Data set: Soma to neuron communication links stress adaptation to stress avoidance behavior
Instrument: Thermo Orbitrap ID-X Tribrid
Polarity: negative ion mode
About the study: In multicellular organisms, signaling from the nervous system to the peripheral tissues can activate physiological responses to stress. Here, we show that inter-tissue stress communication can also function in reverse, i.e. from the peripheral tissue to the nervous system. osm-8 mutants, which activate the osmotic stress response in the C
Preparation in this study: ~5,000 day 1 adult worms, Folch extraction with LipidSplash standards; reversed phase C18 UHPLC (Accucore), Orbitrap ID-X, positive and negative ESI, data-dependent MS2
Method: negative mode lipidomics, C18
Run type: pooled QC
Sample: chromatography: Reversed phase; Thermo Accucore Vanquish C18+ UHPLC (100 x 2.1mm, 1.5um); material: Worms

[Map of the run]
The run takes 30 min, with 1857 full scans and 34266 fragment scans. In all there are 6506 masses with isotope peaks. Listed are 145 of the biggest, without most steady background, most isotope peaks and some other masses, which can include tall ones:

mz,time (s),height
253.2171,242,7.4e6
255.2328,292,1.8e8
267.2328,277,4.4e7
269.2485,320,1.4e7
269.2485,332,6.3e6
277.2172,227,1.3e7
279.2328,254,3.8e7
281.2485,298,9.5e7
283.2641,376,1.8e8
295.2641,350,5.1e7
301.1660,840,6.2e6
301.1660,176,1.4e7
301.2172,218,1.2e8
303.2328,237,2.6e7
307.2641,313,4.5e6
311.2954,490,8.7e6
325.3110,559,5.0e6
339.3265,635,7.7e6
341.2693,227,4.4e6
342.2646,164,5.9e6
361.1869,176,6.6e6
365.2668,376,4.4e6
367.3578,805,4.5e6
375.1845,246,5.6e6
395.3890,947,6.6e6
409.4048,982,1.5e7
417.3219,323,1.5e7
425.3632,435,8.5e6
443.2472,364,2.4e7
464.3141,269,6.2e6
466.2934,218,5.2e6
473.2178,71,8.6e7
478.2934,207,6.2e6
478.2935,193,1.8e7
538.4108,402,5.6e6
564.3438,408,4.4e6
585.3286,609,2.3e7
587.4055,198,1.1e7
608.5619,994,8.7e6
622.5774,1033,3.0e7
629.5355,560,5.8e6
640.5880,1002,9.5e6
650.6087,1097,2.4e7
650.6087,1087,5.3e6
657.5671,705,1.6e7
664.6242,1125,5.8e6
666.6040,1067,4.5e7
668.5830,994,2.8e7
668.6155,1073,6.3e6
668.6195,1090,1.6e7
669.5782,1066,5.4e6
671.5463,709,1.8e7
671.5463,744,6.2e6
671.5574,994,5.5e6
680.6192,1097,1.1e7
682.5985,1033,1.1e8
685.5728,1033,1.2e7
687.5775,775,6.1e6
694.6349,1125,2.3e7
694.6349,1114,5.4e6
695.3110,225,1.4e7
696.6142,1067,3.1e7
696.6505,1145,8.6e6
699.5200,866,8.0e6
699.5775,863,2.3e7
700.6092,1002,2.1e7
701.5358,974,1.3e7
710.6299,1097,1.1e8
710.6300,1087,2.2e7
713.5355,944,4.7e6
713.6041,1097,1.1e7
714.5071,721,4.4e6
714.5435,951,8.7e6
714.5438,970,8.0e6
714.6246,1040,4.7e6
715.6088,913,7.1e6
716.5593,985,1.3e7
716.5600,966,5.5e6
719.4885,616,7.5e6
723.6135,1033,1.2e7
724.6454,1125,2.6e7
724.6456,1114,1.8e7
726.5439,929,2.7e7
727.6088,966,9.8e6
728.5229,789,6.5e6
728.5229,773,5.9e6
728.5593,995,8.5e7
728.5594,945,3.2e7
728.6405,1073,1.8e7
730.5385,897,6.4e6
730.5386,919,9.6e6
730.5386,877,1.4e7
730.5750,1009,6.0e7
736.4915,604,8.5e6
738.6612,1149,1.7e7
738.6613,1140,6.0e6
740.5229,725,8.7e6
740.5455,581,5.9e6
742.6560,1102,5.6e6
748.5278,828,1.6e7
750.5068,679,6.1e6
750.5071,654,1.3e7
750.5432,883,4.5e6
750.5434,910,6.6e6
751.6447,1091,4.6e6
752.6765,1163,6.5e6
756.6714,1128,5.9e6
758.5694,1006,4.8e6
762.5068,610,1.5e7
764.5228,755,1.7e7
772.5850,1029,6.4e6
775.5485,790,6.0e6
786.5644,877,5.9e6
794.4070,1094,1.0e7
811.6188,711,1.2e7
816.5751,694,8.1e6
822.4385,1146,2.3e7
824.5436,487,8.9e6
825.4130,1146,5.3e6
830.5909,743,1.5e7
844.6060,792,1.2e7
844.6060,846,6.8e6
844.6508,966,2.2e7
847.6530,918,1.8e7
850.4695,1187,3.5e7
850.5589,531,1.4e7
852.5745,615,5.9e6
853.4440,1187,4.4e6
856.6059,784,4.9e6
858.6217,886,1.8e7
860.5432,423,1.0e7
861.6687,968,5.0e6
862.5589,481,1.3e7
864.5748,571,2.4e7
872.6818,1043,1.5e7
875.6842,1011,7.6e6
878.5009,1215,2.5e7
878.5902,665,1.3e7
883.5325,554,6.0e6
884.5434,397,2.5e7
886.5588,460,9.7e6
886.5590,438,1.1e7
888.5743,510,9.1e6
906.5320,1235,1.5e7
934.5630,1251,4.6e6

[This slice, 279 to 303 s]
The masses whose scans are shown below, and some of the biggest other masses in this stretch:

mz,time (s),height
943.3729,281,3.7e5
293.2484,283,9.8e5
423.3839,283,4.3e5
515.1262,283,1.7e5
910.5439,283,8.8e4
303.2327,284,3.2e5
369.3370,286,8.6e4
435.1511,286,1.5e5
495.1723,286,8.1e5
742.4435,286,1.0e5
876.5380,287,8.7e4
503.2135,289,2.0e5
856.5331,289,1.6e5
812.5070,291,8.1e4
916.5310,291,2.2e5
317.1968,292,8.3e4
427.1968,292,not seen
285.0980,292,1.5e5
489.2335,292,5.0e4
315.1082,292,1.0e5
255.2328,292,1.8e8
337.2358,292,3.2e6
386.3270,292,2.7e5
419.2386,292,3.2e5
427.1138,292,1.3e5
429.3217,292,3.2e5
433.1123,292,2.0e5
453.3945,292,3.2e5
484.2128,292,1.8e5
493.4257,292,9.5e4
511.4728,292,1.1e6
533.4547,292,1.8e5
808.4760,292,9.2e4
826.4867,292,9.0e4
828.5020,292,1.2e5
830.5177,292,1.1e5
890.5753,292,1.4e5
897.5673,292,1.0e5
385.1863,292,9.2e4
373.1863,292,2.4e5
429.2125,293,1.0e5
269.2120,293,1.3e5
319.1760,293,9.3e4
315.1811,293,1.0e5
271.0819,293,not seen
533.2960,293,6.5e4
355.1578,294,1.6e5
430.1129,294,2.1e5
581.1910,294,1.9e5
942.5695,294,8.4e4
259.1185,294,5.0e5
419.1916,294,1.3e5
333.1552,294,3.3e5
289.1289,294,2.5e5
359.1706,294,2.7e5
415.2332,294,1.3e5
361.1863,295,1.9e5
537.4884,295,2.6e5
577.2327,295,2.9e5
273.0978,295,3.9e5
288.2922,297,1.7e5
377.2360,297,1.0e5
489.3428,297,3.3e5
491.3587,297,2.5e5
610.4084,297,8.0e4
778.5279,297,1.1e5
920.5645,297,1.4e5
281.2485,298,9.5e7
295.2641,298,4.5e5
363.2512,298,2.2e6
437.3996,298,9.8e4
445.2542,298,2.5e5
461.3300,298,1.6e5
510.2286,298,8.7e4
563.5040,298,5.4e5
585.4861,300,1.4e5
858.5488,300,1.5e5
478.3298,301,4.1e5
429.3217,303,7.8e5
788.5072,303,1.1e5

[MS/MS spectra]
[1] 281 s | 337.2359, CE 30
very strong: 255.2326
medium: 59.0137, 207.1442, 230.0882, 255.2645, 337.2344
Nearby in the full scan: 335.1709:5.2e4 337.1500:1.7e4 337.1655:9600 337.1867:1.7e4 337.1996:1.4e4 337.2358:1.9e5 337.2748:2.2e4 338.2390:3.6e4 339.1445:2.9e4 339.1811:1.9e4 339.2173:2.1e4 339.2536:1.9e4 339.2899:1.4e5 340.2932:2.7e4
Assigned product ions: 255.2326 C16H31O2-, 59.0137 C2H3O2-. Tentative composition C20H33O4-.

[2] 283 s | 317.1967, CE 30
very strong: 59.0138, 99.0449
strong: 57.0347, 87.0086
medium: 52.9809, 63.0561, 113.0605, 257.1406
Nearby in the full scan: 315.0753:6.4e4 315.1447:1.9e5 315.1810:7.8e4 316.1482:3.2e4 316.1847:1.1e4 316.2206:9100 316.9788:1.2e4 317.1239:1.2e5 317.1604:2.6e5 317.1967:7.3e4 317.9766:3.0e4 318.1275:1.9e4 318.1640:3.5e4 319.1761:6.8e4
Ion formula C16H29O6-; adduct and structure open.

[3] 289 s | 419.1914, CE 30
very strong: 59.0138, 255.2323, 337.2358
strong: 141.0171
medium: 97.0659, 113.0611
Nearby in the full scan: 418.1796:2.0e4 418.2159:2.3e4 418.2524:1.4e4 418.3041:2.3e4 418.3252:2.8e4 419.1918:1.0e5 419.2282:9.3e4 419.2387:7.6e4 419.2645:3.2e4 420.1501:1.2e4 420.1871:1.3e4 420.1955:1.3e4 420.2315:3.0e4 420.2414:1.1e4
Ion formula C19H31O10-; adduct and structure open. This scan alone may not settle the call. The spectrum may be mixed.

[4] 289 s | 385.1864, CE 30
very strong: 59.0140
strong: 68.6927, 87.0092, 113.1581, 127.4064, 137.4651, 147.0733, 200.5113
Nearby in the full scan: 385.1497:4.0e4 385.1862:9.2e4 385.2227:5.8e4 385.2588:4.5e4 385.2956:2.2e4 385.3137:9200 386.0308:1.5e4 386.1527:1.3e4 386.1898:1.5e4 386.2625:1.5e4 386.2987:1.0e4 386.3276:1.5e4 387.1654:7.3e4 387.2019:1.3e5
Tentative composition C19H29O8-. Much of the strong signal is not assigned to this ion. The spectrum may be mixed.

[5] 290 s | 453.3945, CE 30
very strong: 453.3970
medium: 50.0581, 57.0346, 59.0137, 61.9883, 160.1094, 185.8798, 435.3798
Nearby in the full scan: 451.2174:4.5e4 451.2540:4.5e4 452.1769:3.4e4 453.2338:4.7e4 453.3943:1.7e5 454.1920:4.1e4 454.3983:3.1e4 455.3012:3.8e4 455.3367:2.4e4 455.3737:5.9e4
Ion formula C28H53O4-; adduct and structure open. This scan alone may not settle the call.

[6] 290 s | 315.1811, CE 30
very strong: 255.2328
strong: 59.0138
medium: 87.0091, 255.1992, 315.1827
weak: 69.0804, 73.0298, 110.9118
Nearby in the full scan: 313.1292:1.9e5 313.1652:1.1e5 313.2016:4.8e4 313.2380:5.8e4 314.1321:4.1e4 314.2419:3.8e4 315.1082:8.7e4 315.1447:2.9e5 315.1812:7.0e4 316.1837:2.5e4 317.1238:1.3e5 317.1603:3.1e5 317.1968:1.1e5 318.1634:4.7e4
Tentative composition C16H27O6-. Another ion of the same compound would help confirm this. Much of the strong signal is not assigned to this ion. The spectrum may be mixed.

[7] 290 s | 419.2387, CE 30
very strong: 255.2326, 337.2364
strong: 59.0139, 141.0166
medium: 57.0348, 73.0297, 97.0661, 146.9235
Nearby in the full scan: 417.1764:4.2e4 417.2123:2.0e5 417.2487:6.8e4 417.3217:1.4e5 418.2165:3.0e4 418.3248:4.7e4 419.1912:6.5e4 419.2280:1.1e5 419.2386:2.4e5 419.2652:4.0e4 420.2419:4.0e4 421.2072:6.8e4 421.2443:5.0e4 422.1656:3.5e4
Unassigned.

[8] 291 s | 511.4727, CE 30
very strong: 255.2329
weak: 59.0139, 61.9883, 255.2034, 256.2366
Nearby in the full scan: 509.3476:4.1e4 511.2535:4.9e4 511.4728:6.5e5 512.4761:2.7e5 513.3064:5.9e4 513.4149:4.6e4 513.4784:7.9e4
Ion formula C32H63O4-; adduct and structure open.

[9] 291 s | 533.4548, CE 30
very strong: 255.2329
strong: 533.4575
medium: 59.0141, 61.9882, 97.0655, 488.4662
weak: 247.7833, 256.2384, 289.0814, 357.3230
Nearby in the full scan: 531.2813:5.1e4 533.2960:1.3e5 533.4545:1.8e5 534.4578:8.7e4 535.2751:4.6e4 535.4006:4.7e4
Ion formula C32H62NaO4-; adduct and structure open. Another ion of the same compound would help confirm this.

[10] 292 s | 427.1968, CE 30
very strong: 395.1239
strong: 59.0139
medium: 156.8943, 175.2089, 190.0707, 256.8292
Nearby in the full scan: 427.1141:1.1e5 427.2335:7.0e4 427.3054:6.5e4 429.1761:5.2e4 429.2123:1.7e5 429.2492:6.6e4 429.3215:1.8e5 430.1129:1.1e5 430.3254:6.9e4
Tentative composition C21H31O9-. Another ion of the same compound would help confirm this. Much of the strong signal is not assigned to this ion.

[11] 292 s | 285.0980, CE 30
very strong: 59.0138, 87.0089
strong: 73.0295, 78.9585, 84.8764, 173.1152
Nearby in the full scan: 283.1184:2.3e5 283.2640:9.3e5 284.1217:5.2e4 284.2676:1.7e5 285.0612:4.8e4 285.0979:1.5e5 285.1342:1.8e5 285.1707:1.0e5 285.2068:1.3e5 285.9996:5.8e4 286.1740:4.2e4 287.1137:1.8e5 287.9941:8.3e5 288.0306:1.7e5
Tentative composition C13H17O7-. This scan alone may not settle the call. The spectrum may be mixed.

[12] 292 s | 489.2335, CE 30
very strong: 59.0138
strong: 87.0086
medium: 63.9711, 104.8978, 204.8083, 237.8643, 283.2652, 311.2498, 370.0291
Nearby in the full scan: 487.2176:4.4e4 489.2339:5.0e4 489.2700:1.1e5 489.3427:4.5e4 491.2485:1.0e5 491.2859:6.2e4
Tentative composition C23H37O11-. Another ion of the same compound would help confirm this. The spectrum may be mixed.

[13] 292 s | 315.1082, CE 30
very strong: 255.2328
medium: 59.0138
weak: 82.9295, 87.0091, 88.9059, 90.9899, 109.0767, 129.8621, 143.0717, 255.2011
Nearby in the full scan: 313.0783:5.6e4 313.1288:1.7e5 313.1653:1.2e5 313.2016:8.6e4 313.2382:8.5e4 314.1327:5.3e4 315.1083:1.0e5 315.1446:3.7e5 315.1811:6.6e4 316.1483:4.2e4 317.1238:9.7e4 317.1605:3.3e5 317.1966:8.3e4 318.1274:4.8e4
Ion formula C14H19O8-; adduct and structure open. Another ion of the same compound would help confirm this. Much of the strong signal is not assigned to this ion. The spectrum may be mixed.

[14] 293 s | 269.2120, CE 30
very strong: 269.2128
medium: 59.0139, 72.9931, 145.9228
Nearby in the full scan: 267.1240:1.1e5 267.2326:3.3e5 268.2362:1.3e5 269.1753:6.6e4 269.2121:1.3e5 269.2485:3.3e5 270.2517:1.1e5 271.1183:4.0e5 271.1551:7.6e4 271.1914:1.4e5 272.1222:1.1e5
Fragment formulas: 72.9931 C2HO3-, 59.0139 C2H3O2-. Ion formula C16H29O3-; adduct and structure open.

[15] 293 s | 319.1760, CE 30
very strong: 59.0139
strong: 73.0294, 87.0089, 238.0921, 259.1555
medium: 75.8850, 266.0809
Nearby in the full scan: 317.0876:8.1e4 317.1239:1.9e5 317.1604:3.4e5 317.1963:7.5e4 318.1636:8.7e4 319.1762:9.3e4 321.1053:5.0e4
Fragments: 87.0089 C3H3O3-, 59.0139 C2H3O2-. Ion formula C15H27O7-; adduct and structure open.

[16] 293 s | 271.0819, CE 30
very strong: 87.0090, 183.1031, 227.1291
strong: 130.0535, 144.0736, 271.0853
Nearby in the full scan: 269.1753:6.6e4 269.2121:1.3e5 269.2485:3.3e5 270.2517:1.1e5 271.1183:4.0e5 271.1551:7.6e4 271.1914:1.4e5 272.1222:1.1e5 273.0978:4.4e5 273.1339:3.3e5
Assigned ions: 183.1031 C10H15O3-, 87.0090 C3H3O3-. Ion formula C12H15O7-; adduct and structure open.

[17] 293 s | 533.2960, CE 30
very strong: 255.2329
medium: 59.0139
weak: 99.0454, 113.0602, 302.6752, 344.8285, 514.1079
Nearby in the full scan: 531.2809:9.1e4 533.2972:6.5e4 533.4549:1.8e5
Peaks explained: 255.2329 C16H31O2-, 59.0139 C2H3O2-. Ion formula C26H45O11-; adduct and structure open.

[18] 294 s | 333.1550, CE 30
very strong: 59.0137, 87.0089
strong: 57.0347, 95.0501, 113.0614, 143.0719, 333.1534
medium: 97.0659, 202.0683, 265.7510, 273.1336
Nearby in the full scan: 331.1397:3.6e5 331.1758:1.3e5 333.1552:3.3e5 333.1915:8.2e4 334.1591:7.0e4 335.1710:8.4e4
Peaks explained: 87.0089 C3H3O3-, 59.0137 C2H3O2-, 57.0347 C3H5O-. Tentative composition C15H25O8-.

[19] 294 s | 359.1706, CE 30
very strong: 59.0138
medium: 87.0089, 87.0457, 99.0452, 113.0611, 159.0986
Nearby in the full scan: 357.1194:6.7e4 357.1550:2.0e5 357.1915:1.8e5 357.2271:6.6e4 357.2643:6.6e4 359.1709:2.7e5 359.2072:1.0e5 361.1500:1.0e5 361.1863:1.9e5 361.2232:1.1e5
Fragment formulas: 113.0611 C6H9O2-, 99.0452 C5H7O2-, 87.0089 C3H3O3-, 59.0138 C2H3O2-. Ion formula C17H27O8-; adduct and structure open.

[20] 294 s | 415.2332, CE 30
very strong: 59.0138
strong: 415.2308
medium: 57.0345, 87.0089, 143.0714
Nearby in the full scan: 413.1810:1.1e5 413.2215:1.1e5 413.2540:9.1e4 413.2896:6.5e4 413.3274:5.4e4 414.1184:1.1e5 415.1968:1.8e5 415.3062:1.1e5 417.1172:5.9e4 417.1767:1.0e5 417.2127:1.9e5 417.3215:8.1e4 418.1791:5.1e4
Assigned product ions: 143.0714 C7H11O3-, 87.0089 C3H3O3-, 59.0138 C2H3O2-, 57.0345 C3H5O-. Ion formula C21H35O8-; adduct and structure open.

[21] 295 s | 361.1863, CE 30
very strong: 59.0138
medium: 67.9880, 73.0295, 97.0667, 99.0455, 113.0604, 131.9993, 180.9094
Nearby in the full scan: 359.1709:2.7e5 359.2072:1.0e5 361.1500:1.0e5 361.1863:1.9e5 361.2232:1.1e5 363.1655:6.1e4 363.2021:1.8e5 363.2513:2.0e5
Peaks explained: 113.0604 C6H9O2-, 97.0667 C6H9O-, 73.0295 C3H5O2-, 59.0138 C2H3O2-. Ion formula C17H29O8-; adduct and structure open.

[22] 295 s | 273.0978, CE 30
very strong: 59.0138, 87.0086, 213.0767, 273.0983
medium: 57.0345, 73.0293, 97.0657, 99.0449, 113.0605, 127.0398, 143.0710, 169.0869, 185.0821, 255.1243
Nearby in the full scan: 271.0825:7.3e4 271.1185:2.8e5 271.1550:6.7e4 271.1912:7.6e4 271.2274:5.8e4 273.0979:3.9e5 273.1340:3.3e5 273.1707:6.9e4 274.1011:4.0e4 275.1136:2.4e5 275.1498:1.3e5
Ion formula C12H17O7-; adduct and structure open.

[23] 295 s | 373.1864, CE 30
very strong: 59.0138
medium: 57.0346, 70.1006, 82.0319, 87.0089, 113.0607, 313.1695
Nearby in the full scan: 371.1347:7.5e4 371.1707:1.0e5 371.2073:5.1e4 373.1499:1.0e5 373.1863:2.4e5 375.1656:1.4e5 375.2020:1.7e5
Fragment formulas: 113.0607 C6H9O2-, 87.0089 C3H3O3-, 59.0138 C2H3O2-, 57.0346 C3H5O-. Ion formula C18H29O8-; adduct and structure open.

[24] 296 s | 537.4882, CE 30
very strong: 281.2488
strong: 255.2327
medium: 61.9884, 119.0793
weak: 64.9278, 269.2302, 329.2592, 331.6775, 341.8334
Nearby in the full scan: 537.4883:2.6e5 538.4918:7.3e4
Ion formula C34H65O4-; adduct and structure open.

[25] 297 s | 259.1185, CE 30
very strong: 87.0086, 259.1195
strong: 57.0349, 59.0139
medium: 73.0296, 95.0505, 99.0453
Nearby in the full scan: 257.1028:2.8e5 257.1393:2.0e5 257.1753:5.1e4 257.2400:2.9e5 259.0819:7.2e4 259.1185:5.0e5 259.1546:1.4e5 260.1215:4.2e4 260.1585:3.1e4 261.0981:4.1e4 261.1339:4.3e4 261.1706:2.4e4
Fragments: 87.0086 C3H3O3-, 59.0139 C2H3O2-, 57.0349 C3H5O-. Ion formula C12H19O6-; adduct and structure open.

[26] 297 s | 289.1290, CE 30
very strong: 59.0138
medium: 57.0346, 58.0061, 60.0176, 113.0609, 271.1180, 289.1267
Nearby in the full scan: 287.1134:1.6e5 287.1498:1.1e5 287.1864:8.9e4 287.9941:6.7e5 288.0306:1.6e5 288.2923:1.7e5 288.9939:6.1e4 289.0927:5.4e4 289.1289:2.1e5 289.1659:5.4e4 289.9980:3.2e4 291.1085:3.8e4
Fragment formulas: 271.1180 C13H19O6-, 113.0609 C6H9O2-, 59.0138 C2H3O2-, 57.0346 C3H5O-. Tentative composition C13H21O7-.

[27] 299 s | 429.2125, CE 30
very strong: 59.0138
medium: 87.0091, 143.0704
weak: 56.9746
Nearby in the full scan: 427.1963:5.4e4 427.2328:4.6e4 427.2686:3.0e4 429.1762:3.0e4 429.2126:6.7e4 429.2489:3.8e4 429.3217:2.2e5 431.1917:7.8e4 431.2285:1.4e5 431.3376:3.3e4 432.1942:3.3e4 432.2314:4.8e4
Assigned product ions: 143.0704 C7H11O3-, 87.0091 C3H3O3-, 59.0138 C2H3O2-. Ion formula C21H33O9-; adduct and structure open.

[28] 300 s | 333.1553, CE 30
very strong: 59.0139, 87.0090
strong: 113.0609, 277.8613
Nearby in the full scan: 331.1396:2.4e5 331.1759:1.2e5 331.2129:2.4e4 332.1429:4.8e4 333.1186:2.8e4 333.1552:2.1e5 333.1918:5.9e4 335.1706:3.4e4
Ion formula C15H25O8-; adduct and structure open.

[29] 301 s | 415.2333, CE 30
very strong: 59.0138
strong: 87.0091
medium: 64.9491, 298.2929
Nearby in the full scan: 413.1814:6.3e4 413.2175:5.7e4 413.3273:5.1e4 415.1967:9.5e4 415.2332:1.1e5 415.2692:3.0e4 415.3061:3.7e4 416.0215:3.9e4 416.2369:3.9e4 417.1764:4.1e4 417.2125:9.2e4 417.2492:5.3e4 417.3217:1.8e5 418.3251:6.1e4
Assigned product ions: 87.0091 C3H3O3-, 59.0138 C2H3O2-. Ion formula C21H35O8-; adduct and structure open.

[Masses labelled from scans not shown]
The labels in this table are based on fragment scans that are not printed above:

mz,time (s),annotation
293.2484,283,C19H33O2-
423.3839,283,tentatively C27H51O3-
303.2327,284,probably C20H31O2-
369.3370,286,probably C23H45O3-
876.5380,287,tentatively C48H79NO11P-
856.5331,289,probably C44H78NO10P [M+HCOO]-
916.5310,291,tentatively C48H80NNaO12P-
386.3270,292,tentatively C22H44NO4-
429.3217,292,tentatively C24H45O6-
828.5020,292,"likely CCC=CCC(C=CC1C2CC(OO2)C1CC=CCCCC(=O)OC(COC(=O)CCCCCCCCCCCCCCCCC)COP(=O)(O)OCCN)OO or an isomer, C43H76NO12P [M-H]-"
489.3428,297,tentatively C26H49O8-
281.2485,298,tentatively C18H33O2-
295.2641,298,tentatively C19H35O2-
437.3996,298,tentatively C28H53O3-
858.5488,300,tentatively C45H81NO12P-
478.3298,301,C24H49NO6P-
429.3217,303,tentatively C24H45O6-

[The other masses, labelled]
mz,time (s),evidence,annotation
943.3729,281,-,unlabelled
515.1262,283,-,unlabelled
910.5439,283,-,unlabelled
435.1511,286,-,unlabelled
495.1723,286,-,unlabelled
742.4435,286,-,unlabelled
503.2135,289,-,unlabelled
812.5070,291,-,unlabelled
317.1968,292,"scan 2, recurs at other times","C16H29O6- (perhaps background, or a peak's tail)"
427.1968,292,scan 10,"tentatively C21H31O9- (the spectrum may be mixed) (not in the survey scan, so doubtful)"
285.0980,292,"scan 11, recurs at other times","tentatively C13H17O7- (the spectrum may be mixed) (perhaps background, or a peak's tail)"
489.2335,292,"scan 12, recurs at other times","tentatively C23H37O11- (the spectrum may be mixed) (perhaps background, or a peak's tail)"
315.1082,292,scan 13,probably C14H19O8- (the spectrum may be mixed)
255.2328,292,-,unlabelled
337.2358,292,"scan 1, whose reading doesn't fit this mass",unlabelled
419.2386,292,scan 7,unlabelled
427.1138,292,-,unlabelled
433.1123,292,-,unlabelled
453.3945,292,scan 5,probably C28H53O4-
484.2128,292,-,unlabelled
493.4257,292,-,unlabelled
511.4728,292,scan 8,C32H63O4-
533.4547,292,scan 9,probably C32H62NaO4-
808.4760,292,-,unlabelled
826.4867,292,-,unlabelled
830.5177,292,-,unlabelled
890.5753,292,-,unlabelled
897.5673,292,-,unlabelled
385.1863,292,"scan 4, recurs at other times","tentatively C19H29O8- (the spectrum may be mixed) (perhaps background, or a peak's tail)"
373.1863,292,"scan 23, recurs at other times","C18H29O8- (perhaps background, or a peak's tail)"
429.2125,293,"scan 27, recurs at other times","C21H33O9- (perhaps background, or a peak's tail)"
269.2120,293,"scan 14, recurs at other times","C16H29O3- (perhaps background, or a peak's tail)"
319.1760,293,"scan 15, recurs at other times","C15H27O7- (perhaps background, or a peak's tail)"
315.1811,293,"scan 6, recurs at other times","tentatively C16H27O6- (the spectrum may be mixed) (perhaps background, or a peak's tail)"
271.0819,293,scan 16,"C12H15O7- (not in the survey scan, so doubtful)"
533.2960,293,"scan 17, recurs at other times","C26H45O11- (perhaps background, or a peak's tail)"
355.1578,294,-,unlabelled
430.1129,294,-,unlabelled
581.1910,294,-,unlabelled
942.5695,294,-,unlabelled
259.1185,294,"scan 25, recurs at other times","C12H19O6- (perhaps background, or a peak's tail)"
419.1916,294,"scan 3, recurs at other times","probably C19H31O10- (the spectrum may be mixed) (perhaps background, or a peak's tail)"
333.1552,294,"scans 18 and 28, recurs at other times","tentatively C15H25O8- (perhaps background, or a peak's tail)"
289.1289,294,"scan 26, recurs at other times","tentatively C13H21O7- (perhaps background, or a peak's tail)"
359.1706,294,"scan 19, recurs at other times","C17H27O8- (perhaps background, or a peak's tail)"
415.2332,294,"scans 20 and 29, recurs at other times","C21H35O8- (perhaps background, or a peak's tail)"
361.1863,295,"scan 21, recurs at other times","C17H29O8- (perhaps background, or a peak's tail)"
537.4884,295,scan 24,C34H65O4-
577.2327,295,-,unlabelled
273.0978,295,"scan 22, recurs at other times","C12H17O7- (perhaps background, or a peak's tail)"
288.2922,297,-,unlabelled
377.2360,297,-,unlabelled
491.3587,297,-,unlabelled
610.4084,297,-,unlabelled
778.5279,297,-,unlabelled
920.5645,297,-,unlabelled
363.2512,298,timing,probably [M-H+CH3COONa]- of the molecule that gives 281.2485 (tentatively C18H34O2)
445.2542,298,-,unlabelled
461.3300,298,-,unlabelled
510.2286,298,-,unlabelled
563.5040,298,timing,probably [2M-H]- of the molecule that gives 281.2485 (tentatively C18H34O2)
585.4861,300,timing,probably [2M+Na-2H]- of the molecule that gives 281.2485 (tentatively C18H34O2)
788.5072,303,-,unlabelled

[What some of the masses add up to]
- At 298 s, 4 masses probably come from one molecule, C18H34O2: 281.2485 [M-H]-, 363.2512 [M-H+CH3COONa]-, 563.5040 [2M-H]- and 585.4861 [2M+Na-2H]-.